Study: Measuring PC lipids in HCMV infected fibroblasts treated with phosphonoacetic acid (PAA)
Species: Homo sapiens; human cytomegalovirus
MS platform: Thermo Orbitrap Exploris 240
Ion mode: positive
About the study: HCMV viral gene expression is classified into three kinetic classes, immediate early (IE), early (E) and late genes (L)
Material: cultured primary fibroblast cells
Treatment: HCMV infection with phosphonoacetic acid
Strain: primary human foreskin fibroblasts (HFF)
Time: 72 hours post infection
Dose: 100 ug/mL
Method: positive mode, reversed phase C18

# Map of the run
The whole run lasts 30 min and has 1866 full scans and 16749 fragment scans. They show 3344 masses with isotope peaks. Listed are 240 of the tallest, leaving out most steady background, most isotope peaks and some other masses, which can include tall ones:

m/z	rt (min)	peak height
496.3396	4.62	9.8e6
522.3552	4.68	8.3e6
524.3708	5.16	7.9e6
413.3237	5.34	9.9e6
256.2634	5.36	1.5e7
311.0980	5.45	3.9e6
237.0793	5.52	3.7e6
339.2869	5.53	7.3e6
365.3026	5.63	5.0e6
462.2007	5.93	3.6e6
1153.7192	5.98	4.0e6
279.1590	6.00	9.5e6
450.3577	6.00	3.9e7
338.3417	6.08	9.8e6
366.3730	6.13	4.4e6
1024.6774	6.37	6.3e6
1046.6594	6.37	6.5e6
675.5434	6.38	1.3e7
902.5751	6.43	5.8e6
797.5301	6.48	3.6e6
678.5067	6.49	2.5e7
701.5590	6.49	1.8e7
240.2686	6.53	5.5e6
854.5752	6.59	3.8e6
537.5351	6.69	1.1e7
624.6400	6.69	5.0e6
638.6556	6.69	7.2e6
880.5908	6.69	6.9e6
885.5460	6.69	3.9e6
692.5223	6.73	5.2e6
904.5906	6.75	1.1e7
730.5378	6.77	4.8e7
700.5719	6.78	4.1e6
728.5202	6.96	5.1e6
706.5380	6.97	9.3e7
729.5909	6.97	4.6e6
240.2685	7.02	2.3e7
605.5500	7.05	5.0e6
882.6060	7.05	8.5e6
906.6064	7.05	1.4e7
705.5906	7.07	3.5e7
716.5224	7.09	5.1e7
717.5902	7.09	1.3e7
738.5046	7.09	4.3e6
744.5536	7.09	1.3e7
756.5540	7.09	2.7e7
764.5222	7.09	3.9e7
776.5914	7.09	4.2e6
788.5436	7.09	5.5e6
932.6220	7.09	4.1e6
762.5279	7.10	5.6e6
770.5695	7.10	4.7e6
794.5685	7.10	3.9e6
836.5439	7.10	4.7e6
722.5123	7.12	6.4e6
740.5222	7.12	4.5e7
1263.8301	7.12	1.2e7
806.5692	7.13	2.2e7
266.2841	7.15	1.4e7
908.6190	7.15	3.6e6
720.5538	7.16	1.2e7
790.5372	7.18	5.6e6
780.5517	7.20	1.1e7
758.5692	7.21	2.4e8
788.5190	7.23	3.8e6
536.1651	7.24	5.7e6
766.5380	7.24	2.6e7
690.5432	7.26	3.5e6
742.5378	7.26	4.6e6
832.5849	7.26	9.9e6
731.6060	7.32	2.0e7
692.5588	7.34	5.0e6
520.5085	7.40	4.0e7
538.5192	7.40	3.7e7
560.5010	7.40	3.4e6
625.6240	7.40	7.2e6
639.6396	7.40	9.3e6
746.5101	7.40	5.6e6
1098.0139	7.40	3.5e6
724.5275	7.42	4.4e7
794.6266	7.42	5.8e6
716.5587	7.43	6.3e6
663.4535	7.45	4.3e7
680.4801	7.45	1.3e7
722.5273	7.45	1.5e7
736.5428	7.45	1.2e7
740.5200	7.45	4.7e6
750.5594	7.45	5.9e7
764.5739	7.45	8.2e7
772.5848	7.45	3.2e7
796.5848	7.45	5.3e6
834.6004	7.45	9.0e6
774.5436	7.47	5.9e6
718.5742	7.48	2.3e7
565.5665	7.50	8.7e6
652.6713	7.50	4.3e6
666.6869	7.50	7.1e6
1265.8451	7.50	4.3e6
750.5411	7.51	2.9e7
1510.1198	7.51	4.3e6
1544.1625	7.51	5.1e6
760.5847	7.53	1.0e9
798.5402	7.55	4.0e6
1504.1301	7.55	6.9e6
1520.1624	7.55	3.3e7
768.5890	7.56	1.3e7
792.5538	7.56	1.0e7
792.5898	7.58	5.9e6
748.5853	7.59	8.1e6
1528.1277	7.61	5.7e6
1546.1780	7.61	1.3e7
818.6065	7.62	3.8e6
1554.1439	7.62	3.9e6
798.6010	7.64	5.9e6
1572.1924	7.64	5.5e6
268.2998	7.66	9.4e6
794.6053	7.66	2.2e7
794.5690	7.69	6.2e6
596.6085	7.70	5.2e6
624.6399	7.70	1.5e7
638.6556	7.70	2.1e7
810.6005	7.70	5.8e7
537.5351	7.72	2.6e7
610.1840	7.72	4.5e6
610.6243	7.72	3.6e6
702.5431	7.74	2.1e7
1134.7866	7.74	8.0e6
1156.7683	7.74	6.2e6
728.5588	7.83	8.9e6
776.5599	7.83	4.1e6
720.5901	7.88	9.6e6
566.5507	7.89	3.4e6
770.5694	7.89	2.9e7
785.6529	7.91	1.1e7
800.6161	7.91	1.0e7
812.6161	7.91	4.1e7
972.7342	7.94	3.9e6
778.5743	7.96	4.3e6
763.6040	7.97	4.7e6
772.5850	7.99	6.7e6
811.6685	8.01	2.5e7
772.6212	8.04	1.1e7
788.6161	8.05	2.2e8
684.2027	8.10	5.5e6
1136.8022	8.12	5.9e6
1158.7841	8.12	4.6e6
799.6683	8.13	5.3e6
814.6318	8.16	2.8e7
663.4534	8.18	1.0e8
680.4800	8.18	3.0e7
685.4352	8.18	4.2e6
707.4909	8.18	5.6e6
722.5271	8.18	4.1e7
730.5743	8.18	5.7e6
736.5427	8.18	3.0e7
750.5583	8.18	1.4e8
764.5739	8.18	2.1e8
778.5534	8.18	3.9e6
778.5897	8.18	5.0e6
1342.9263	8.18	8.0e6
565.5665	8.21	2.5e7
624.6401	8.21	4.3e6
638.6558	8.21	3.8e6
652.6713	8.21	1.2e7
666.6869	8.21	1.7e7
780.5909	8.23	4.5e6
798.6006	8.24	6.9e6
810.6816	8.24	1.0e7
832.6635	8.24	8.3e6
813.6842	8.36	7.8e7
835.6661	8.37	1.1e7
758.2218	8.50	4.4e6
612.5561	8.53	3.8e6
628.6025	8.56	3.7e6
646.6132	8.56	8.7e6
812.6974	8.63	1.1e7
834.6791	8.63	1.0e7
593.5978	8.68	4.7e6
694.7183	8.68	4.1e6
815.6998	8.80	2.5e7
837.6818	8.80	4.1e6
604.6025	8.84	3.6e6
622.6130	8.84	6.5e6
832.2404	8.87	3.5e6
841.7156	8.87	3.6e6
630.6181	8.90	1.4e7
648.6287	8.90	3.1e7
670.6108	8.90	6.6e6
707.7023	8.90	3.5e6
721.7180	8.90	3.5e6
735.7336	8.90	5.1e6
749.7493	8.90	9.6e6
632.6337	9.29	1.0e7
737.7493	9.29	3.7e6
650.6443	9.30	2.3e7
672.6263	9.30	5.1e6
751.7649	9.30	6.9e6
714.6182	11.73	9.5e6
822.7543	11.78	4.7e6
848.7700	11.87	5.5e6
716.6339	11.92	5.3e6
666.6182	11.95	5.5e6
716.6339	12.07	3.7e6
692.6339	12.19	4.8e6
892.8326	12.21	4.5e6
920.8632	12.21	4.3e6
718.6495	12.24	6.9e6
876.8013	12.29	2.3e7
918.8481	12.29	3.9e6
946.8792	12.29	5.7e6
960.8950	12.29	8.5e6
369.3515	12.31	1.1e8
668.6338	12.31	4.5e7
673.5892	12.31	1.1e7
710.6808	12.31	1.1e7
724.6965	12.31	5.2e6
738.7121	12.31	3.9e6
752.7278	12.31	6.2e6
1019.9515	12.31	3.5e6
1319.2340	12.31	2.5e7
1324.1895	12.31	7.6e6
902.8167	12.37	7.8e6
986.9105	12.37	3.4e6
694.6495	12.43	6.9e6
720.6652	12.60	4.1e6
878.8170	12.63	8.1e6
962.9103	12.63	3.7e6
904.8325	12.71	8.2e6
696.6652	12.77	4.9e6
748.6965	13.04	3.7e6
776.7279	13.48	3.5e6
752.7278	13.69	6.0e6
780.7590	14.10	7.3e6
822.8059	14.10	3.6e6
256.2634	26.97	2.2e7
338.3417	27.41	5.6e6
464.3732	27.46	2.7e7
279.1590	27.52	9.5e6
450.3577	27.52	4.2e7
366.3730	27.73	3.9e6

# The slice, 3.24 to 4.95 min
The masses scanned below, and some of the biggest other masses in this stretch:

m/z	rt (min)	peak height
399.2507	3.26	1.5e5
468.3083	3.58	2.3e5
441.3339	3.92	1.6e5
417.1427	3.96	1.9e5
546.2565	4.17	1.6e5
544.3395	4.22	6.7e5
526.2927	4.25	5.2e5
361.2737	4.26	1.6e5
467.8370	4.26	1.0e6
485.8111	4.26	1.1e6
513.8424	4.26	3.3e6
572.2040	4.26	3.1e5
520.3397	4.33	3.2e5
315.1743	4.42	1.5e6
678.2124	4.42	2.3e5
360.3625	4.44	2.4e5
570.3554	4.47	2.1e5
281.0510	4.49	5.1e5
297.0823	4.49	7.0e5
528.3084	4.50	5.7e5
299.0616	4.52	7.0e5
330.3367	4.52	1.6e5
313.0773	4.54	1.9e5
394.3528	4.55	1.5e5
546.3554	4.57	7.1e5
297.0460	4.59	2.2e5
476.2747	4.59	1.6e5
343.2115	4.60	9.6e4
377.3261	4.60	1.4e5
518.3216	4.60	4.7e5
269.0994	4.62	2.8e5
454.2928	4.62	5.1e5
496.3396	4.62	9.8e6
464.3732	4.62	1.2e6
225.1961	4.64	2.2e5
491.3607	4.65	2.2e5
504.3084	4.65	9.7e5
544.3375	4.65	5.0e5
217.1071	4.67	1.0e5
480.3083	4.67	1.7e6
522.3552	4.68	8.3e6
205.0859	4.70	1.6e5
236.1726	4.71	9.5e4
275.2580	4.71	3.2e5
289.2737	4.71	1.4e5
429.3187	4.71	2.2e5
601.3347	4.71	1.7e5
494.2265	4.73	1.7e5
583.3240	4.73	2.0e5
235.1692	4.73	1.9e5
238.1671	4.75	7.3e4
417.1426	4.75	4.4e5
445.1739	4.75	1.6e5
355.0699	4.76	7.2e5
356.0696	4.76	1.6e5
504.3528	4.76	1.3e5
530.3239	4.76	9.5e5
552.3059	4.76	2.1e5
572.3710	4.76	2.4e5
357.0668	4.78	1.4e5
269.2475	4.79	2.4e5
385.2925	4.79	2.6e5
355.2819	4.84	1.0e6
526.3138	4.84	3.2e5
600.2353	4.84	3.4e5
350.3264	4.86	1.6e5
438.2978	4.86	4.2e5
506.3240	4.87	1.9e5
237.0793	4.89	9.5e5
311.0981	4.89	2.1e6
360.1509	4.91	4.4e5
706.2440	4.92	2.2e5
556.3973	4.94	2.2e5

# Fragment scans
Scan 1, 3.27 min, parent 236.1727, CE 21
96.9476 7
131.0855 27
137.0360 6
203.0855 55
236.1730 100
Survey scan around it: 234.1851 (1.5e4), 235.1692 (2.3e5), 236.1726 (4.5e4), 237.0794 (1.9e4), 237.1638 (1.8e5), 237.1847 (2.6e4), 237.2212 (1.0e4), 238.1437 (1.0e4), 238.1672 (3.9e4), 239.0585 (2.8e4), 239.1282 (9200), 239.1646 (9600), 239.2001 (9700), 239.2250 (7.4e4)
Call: Tentative composition C15H23O2+. What was isolated is the M+1 isotope of that ion.

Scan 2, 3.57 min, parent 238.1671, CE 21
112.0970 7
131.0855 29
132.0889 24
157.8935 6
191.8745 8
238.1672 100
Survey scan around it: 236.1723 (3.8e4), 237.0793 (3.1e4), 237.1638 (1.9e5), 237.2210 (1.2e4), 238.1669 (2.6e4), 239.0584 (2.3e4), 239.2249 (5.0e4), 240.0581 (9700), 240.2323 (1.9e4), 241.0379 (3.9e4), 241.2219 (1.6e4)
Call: Ion formula C18H21+; adduct and structure open. What was isolated is the M+1 isotope of that ion.

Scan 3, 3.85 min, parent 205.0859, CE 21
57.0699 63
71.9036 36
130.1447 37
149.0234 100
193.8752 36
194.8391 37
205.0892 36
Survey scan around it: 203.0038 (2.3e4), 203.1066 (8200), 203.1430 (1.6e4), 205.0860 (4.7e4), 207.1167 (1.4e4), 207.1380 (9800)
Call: Ion formula C12H13O3+; adduct and structure open.
Fragment ions:
m/z 57.0699 C4H9+
m/z 149.0234 C8H5O3+ (C4H8 lost)

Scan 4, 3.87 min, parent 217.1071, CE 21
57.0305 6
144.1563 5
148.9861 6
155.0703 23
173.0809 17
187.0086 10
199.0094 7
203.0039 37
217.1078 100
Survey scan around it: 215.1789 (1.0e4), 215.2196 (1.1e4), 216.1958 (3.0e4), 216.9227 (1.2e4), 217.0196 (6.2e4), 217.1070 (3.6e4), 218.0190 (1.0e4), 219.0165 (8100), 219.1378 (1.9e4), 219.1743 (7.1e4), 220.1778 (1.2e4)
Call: Tentative composition C10H17O5+. A better scan would help confirm this. The spectrum may be mixed.

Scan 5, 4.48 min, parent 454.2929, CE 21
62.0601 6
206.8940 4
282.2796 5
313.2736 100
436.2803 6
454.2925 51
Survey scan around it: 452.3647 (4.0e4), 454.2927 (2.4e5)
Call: Level 3: LPE 16:0 | C21H44NO7P | [M+H]+. The spectrum gives chain length, not branching or attachment site.
Fragment ions:
m/z 62.0601 C2H8NO+
m/z 282.2796 C18H36NO+
m/z 313.2736 C19H37O3+
m/z 454.2925 C21H45NO7P+ (precursor)

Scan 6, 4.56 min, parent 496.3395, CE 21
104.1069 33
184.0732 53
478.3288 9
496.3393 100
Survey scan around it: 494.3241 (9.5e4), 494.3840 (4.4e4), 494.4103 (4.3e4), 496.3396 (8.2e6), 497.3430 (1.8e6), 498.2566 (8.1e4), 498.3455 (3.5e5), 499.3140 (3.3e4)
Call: Lipid: LPC 16:0 (C24H50NO7P, [M+H]+). Branching and the place of the chain on the backbone are not determined.
Fragment ions:
m/z 104.1069 C5H14NO+
m/z 184.0732 C5H15NO4P+
m/z 478.3288 C24H49NO6P+ (H2O lost)
m/z 496.3393 C24H51NO7P+ (precursor)

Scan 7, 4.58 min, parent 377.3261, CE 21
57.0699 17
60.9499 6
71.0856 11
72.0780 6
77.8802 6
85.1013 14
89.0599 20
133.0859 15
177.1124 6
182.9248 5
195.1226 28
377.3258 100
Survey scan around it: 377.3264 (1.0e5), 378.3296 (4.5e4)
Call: Ion formula C21H45O5+; adduct and structure open. Likely class: Organooxygen compounds.
Fragment ions:
m/z 57.0699 C4H9+
m/z 71.0856 C5H11+
m/z 85.1013 C6H13+
m/z 195.1226 C8H19O5+
m/z 377.3258 C21H45O5+ (precursor)

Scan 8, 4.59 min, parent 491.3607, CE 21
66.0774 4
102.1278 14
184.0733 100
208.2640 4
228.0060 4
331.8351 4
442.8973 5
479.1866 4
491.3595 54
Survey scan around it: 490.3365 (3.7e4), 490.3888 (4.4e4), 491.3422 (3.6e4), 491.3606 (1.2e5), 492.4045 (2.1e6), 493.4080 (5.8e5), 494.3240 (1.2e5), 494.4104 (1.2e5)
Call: Tentative composition C25H52N2O5P+.
Fragment ions:
m/z 102.1278 C6H16N+
m/z 184.0733 C5H15NO4P+
m/z 491.3595 C25H52N2O5P+ (precursor)

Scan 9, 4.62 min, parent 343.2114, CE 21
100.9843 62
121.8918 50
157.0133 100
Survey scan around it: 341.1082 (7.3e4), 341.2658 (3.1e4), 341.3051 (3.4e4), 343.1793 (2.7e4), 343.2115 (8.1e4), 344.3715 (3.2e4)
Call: Ion formula C18H31O6+; adduct and structure open. A better scan would help confirm this.

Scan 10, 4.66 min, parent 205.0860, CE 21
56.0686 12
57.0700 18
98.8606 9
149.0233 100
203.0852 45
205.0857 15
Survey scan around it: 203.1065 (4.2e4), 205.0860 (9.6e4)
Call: Ion formula C12H13O3+; adduct and structure open.
Fragment ions:
m/z 57.0700 C4H9+
m/z 149.0233 C8H5O3+ (C4H8 lost)
m/z 205.0857 C12H13O3+ (precursor)

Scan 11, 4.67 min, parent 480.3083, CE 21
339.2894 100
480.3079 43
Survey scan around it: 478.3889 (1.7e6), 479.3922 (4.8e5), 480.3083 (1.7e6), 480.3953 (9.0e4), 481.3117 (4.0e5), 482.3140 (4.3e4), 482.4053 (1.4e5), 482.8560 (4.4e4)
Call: LPE 18:1, C23H46NO7P, [M+H]+; lysophosphatidylethanolamine by its class-specific fragments. Double-bond position and branching are not determined.
Fragment ions:
m/z 339.2894 C21H39O3+
m/z 480.3079 C23H47NO7P+ (precursor)

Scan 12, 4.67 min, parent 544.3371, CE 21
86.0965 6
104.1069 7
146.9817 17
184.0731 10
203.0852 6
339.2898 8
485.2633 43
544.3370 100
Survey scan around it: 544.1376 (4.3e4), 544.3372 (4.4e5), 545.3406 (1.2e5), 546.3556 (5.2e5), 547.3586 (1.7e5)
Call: Likely formula C26H52NO7P ([M+Na]+, ion C26H52NNaO7P+). Likely class: Glycerophospholipids.
Fragment ions:
m/z 86.0965 C5H12N+
m/z 104.1069 C5H14NO+
m/z 146.9817 C2H5NaO4P+
m/z 203.0852 C16H11+
m/z 339.2898 C21H39O3+
m/z 485.2633 C23H43NaO7P+ (C3H9N lost)
m/z 544.3370 C26H52NNaO7P+ (precursor)

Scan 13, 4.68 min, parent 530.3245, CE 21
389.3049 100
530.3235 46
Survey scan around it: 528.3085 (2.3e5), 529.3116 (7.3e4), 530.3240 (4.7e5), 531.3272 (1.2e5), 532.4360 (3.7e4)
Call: Fragments are those of a lysophosphatidylethanolamine. Mass fits LPE 22:4, C27H48NO7P, as [M+H]+.
Fragment ions:
m/z 389.3049 C25H41O3+
m/z 530.3235 C27H49NO7P+ (precursor)

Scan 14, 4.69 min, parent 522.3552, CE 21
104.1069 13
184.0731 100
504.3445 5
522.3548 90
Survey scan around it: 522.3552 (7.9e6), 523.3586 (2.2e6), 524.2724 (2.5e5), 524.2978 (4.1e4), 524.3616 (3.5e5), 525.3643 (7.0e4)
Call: Elutes with scan 12, and together they fit one molecule, C26H52NO7P, as [M+Na]+ there and [M+H]+ here. Lipid: LPC 18:1 (C26H52NO7P, [M+H]+).
Fragment ions:
m/z 104.1069 C5H14NO+
m/z 184.0731 C5H15NO4P+
m/z 504.3445 C26H51NO6P+ (H2O lost)
m/z 522.3548 C26H53NO7P+ (precursor)

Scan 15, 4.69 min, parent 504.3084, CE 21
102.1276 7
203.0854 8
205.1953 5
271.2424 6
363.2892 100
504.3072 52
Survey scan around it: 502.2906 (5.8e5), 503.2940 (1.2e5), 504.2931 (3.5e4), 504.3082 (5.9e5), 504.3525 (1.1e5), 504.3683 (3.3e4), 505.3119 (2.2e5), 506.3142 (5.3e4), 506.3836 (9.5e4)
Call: Lipid: LPE 20:3 (C25H46NO7P, [M+H]+).
Fragment ions:
m/z 102.1276 C6H16N+
m/z 203.0854 C16H11+
m/z 205.1953 C15H25+
m/z 271.2424 C20H31+
m/z 363.2892 C23H39O3+
m/z 504.3072 C25H47NO7P+ (precursor)

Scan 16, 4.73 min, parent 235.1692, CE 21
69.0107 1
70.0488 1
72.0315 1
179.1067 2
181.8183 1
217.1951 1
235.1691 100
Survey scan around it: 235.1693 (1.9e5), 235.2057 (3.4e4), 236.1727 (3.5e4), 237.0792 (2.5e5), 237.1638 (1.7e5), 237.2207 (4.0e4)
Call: Tentative composition C15H23O2+.

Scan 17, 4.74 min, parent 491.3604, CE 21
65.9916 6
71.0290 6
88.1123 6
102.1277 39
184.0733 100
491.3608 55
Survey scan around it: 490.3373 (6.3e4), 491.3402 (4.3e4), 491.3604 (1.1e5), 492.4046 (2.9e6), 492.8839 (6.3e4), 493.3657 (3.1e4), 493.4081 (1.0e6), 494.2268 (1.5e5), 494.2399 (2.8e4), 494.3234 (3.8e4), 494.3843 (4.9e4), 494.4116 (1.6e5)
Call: No annotation.

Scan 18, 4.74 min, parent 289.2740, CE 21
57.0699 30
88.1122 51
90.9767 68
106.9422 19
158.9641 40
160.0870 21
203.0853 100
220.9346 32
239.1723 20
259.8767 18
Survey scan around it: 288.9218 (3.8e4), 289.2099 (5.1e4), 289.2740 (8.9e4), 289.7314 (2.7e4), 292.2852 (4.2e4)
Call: Tentative composition C17H37O3+. The call may need more than this one scan. Some main peaks are unassigned, so the spectrum may be mixed. The spectrum may be mixed.

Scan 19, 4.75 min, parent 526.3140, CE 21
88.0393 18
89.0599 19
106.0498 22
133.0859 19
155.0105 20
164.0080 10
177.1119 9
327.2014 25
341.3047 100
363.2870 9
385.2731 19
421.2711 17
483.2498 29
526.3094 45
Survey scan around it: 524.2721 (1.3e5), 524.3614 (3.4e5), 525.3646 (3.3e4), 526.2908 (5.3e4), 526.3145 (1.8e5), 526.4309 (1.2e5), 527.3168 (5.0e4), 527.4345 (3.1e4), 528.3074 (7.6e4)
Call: Level 3: C24H48NO9P | [M+H]+ | LPS 18:0 or isomer. Branching and the place of the chain on the backbone are not determined. (lysophosphatidylserine).
Fragment ions:
m/z 106.0498 C3H8NO3+
m/z 133.0859 C6H13O3+
m/z 155.0105 C3H8O5P+
m/z 177.1119 C8H17O4+
m/z 341.3047 C21H41O3+
m/z 421.2711 C21H42O6P+
m/z 526.3094 C24H49NO9P+ (precursor)

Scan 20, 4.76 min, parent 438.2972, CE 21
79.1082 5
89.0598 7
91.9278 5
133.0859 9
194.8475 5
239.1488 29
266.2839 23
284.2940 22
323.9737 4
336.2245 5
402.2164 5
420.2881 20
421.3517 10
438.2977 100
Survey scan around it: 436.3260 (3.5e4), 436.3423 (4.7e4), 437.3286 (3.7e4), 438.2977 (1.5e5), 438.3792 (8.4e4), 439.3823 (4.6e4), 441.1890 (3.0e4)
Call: Ion formula C21H45NO6P+; adduct and structure open. Likely class: Glycerophospholipids.
Fragment ions:
m/z 266.2839 C18H36N+
m/z 284.2940 C18H38NO+
m/z 420.2881 C21H43NO5P+ (H2O lost)
m/z 438.2977 C21H45NO6P+ (precursor)

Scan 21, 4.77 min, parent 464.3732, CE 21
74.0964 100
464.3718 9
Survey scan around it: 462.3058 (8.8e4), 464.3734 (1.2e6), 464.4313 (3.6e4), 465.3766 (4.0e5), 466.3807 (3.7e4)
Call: Tentative composition C28H50NO4+.
Fragment ions:
m/z 74.0964 C4H12N+
m/z 464.3718 C28H50NO4+ (precursor)

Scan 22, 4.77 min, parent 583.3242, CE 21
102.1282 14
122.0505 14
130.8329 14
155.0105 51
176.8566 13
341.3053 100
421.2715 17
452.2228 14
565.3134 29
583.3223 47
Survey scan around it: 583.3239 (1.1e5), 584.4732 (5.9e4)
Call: Probably LPI 18:0, C27H53O12P, as [M+H-H2O]+.
Fragment ions:
m/z 155.0105 C3H8O5P+
m/z 341.3053 C21H41O3+
m/z 421.2715 C21H42O6P+
m/z 565.3134 C27H50O10P+ (H2O lost)
m/z 583.3223 C27H52O11P+ (precursor)

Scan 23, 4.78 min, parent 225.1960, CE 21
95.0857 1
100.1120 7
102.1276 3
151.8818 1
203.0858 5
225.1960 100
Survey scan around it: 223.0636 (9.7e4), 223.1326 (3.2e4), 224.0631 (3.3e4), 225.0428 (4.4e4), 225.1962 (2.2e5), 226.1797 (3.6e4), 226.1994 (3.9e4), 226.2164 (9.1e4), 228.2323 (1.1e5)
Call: Tentative composition C13H25N2O+.
Fragment ions:
m/z 95.0857 C7H11+
m/z 100.1120 C6H14N+
m/z 102.1276 C6H16N+
m/z 225.1960 C13H25N2O+ (precursor)
Ranked candidates for C13H24N2O [M+H]+:
Dicyclohexylurea, O=C(NC1CCCCC1)NC1CCCCC1 (0.21)
not listed (0.79)

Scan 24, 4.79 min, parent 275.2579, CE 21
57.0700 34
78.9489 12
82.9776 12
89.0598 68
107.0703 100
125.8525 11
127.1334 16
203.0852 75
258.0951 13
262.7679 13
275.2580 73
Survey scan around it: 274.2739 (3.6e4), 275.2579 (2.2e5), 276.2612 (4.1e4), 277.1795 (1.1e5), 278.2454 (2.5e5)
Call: Likely 2-(2-dodecoxyethoxy)ethanol, CCCCCCCCCCCCOCCOCCO or a close isomer (C16H34O3, [M+H]+). A better scan would help confirm this.
Fragment ions:
m/z 57.0700 C4H9+
m/z 107.0703 C4H11O3+
m/z 275.2580 C16H35O3+ (precursor)

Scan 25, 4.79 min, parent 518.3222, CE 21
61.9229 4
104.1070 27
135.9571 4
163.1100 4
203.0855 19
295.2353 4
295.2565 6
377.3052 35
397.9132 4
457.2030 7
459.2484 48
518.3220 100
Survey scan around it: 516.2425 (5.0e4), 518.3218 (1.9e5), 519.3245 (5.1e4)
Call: This mass peaks at the same time as that of scan 6, and together they fit one molecule, C24H50NO7P, as [M+H]+ there and [M+Na]+ here. Tentatively the lipid LPC 16:0 (C24H50NO7P, [M+Na]+).
Fragment ions:
m/z 104.1070 C5H14NO+
m/z 163.1100 C9H16NaO+
m/z 459.2484 C21H41NaO7P+ (C3H9N lost)
m/z 518.3220 C24H50NNaO7P+ (precursor)

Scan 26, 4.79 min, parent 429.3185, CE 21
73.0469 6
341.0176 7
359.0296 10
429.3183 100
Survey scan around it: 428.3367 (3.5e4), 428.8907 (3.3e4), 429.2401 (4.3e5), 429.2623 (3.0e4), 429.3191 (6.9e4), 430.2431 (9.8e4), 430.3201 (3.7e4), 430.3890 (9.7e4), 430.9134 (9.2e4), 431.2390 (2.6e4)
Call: Likely siloxane background ion. The spectrum may be mixed.

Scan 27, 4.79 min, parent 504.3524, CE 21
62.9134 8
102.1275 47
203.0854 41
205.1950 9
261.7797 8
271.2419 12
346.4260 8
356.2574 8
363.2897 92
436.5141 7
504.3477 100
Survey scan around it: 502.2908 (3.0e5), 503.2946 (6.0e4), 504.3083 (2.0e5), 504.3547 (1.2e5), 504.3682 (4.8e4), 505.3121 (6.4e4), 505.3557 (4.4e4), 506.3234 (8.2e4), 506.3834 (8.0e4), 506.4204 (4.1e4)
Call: Tentative formulas, best first: C26H50NO8+, score 0.77. Assuming C26H50NO8+: assigned product ions: 363.2897 C23H39O3+, 356.2574 C23H34NO2+, 271.2419 C20H31+, 205.1950 C15H25+, 203.0854 C16H11+, 102.1275 C6H16N+. The spectrum may be mixed.

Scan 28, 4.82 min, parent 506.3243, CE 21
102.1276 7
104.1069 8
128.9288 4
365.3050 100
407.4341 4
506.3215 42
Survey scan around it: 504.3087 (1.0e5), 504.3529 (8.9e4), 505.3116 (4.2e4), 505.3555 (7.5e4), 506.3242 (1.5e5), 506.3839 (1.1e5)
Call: Fragments are those of a lysophosphatidylethanolamine. Mass fits LPE 20:2, C25H48NO7P, as [M+H]+. Double-bond position and branching are not determined.
Fragment ions:
m/z 102.1276 C6H16N+
m/z 365.3050 C23H41O3+
m/z 506.3215 C25H49NO7P+ (precursor)

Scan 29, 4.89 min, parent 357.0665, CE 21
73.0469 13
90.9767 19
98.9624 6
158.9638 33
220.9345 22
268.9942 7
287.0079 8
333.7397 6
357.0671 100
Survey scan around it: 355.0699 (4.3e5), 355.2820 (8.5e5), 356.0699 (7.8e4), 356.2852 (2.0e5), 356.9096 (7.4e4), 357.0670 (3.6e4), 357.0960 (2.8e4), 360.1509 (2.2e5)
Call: Likely inorganic or metal-containing ion. The spectrum may be mixed.

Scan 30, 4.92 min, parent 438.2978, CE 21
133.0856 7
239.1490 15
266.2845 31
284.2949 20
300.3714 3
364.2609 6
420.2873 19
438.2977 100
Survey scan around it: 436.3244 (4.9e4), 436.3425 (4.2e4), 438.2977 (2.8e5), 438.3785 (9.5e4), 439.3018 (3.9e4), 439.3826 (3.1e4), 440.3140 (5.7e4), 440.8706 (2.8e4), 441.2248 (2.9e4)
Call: Lipid LPE O-16:1 (C21H44NO6P, [M+H]+); chains and positions are not fixed.
Fragment ions:
m/z 266.2845 C18H36N+
m/z 284.2949 C18H38NO+
m/z 364.2609 C18H39NO4P+ (C3H6O2 lost)
m/z 420.2873 C21H43NO5P+ (H2O lost)
m/z 438.2977 C21H45NO6P+ (precursor)

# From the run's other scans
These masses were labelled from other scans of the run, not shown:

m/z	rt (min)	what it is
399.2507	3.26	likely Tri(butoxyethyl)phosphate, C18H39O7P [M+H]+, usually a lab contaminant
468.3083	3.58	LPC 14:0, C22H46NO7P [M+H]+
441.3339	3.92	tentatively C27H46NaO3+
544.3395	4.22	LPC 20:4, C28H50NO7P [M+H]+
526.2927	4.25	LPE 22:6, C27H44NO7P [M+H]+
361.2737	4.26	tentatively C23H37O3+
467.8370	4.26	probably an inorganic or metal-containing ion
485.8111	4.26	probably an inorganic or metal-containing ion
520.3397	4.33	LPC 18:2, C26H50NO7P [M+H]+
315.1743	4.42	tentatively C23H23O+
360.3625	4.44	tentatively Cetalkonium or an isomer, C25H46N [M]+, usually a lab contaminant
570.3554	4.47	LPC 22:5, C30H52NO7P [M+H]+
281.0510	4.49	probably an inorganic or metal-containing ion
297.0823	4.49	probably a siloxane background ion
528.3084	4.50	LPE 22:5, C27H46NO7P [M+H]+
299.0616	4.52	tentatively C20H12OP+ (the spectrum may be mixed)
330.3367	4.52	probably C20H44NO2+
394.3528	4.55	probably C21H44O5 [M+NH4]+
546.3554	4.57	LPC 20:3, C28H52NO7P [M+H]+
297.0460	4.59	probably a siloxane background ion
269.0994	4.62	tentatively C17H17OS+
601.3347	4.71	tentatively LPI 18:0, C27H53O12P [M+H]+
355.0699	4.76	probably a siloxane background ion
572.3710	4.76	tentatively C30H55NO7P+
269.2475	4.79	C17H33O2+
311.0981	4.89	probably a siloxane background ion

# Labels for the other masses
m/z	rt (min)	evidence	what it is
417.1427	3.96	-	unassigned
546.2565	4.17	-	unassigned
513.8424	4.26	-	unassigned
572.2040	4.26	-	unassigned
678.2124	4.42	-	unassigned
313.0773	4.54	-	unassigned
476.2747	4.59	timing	probably [M+Na]+ of the molecule that gives 454.2928 (LPE 16:0)
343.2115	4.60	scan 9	probably C18H31O6+
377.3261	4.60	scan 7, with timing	probably [M+H]+ of the molecule that gives 394.3528 (C21H44O5)
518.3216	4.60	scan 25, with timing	probably [M+Na]+ of the molecule that gives 496.3396 (LPC 16:0)
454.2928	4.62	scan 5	LPE 16:0, C21H44NO7P [M+H]+
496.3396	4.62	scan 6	LPC 16:0, C24H50NO7P [M+H]+
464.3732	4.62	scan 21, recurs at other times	tentatively C28H50NO4+ (perhaps background, or a peak's tail)
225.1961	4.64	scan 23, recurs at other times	tentatively C13H25N2O+ (perhaps background, or a peak's tail)
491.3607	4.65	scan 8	tentatively C25H52N2O5P+
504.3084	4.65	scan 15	LPE 20:3, C25H46NO7P [M+H]+
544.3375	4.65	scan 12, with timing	probably [M+Na]+ of the molecule that gives 522.3552 (LPC 18:1)
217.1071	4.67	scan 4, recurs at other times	tentatively C10H17O5+ (the spectrum may be mixed) (perhaps background, or a peak's tail)
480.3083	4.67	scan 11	LPE 18:1, C23H46NO7P [M+H]+
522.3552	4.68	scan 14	LPC 18:1, C26H52NO7P [M+H]+
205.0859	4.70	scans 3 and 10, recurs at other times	C12H13O3+ (perhaps background, or a peak's tail)
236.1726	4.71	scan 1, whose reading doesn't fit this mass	unassigned
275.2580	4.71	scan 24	likely 2-(2-dodecoxyethoxy)ethanol or an isomer, C16H34O3 [M+H]+, usually a lab contaminant
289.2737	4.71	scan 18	tentatively C17H37O3+ (the spectrum may be mixed)
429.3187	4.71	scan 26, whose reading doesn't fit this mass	unassigned
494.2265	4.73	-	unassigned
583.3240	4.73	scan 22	likely LPI 18:0, C27H53O12P [M+H-H2O]+
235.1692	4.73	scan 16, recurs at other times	tentatively C15H23O2+ (perhaps background, or a peak's tail)
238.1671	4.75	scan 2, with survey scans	probably an isotope peak of 236.1726
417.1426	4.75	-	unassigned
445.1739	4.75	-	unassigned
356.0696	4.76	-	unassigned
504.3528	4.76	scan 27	unassigned
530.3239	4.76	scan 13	LPE 22:4, C27H48NO7P [M+H]+
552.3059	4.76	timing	probably [M+Na]+ of the molecule that gives 530.3239 (LPE 22:4)
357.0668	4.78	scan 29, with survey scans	probably an isotope peak of 355.0699
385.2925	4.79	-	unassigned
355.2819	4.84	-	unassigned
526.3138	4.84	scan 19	tentatively LPS 18:0 or an isomer, C24H48NO9P [M+H]+
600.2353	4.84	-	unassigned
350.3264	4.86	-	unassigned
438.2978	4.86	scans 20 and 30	LPE O-16:1, C21H44NO6P [M+H]+
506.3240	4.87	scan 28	LPE 20:2, C25H48NO7P [M+H]+
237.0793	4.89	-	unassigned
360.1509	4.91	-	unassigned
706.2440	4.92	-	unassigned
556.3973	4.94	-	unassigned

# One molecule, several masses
- At 4.55 min, 2 masses probably come from one molecule, C21H44O5: 394.3528 [M+NH4]+ and 377.3261 [M+H]+.
- At 4.62 min, 2 masses probably come from one molecule, LPC 16:0 (C24H50NO7P): 496.3396 [M+H]+ and 518.3216 [M+Na]+.
- At 4.62 min, 2 masses probably come from one molecule, LPE 16:0 (C21H44NO7P): 454.2928 [M+H]+ and 476.2747 [M+Na]+.
- At 4.68 min, 2 masses probably come from one molecule, LPC 18:1 (C26H52NO7P): 522.3552 [M+H]+ and 544.3375 [M+Na]+.
- At 4.76 min, 2 masses probably come from one molecule, LPE 22:4 (C27H48NO7P): 530.3239 [M+H]+ and 552.3059 [M+Na]+.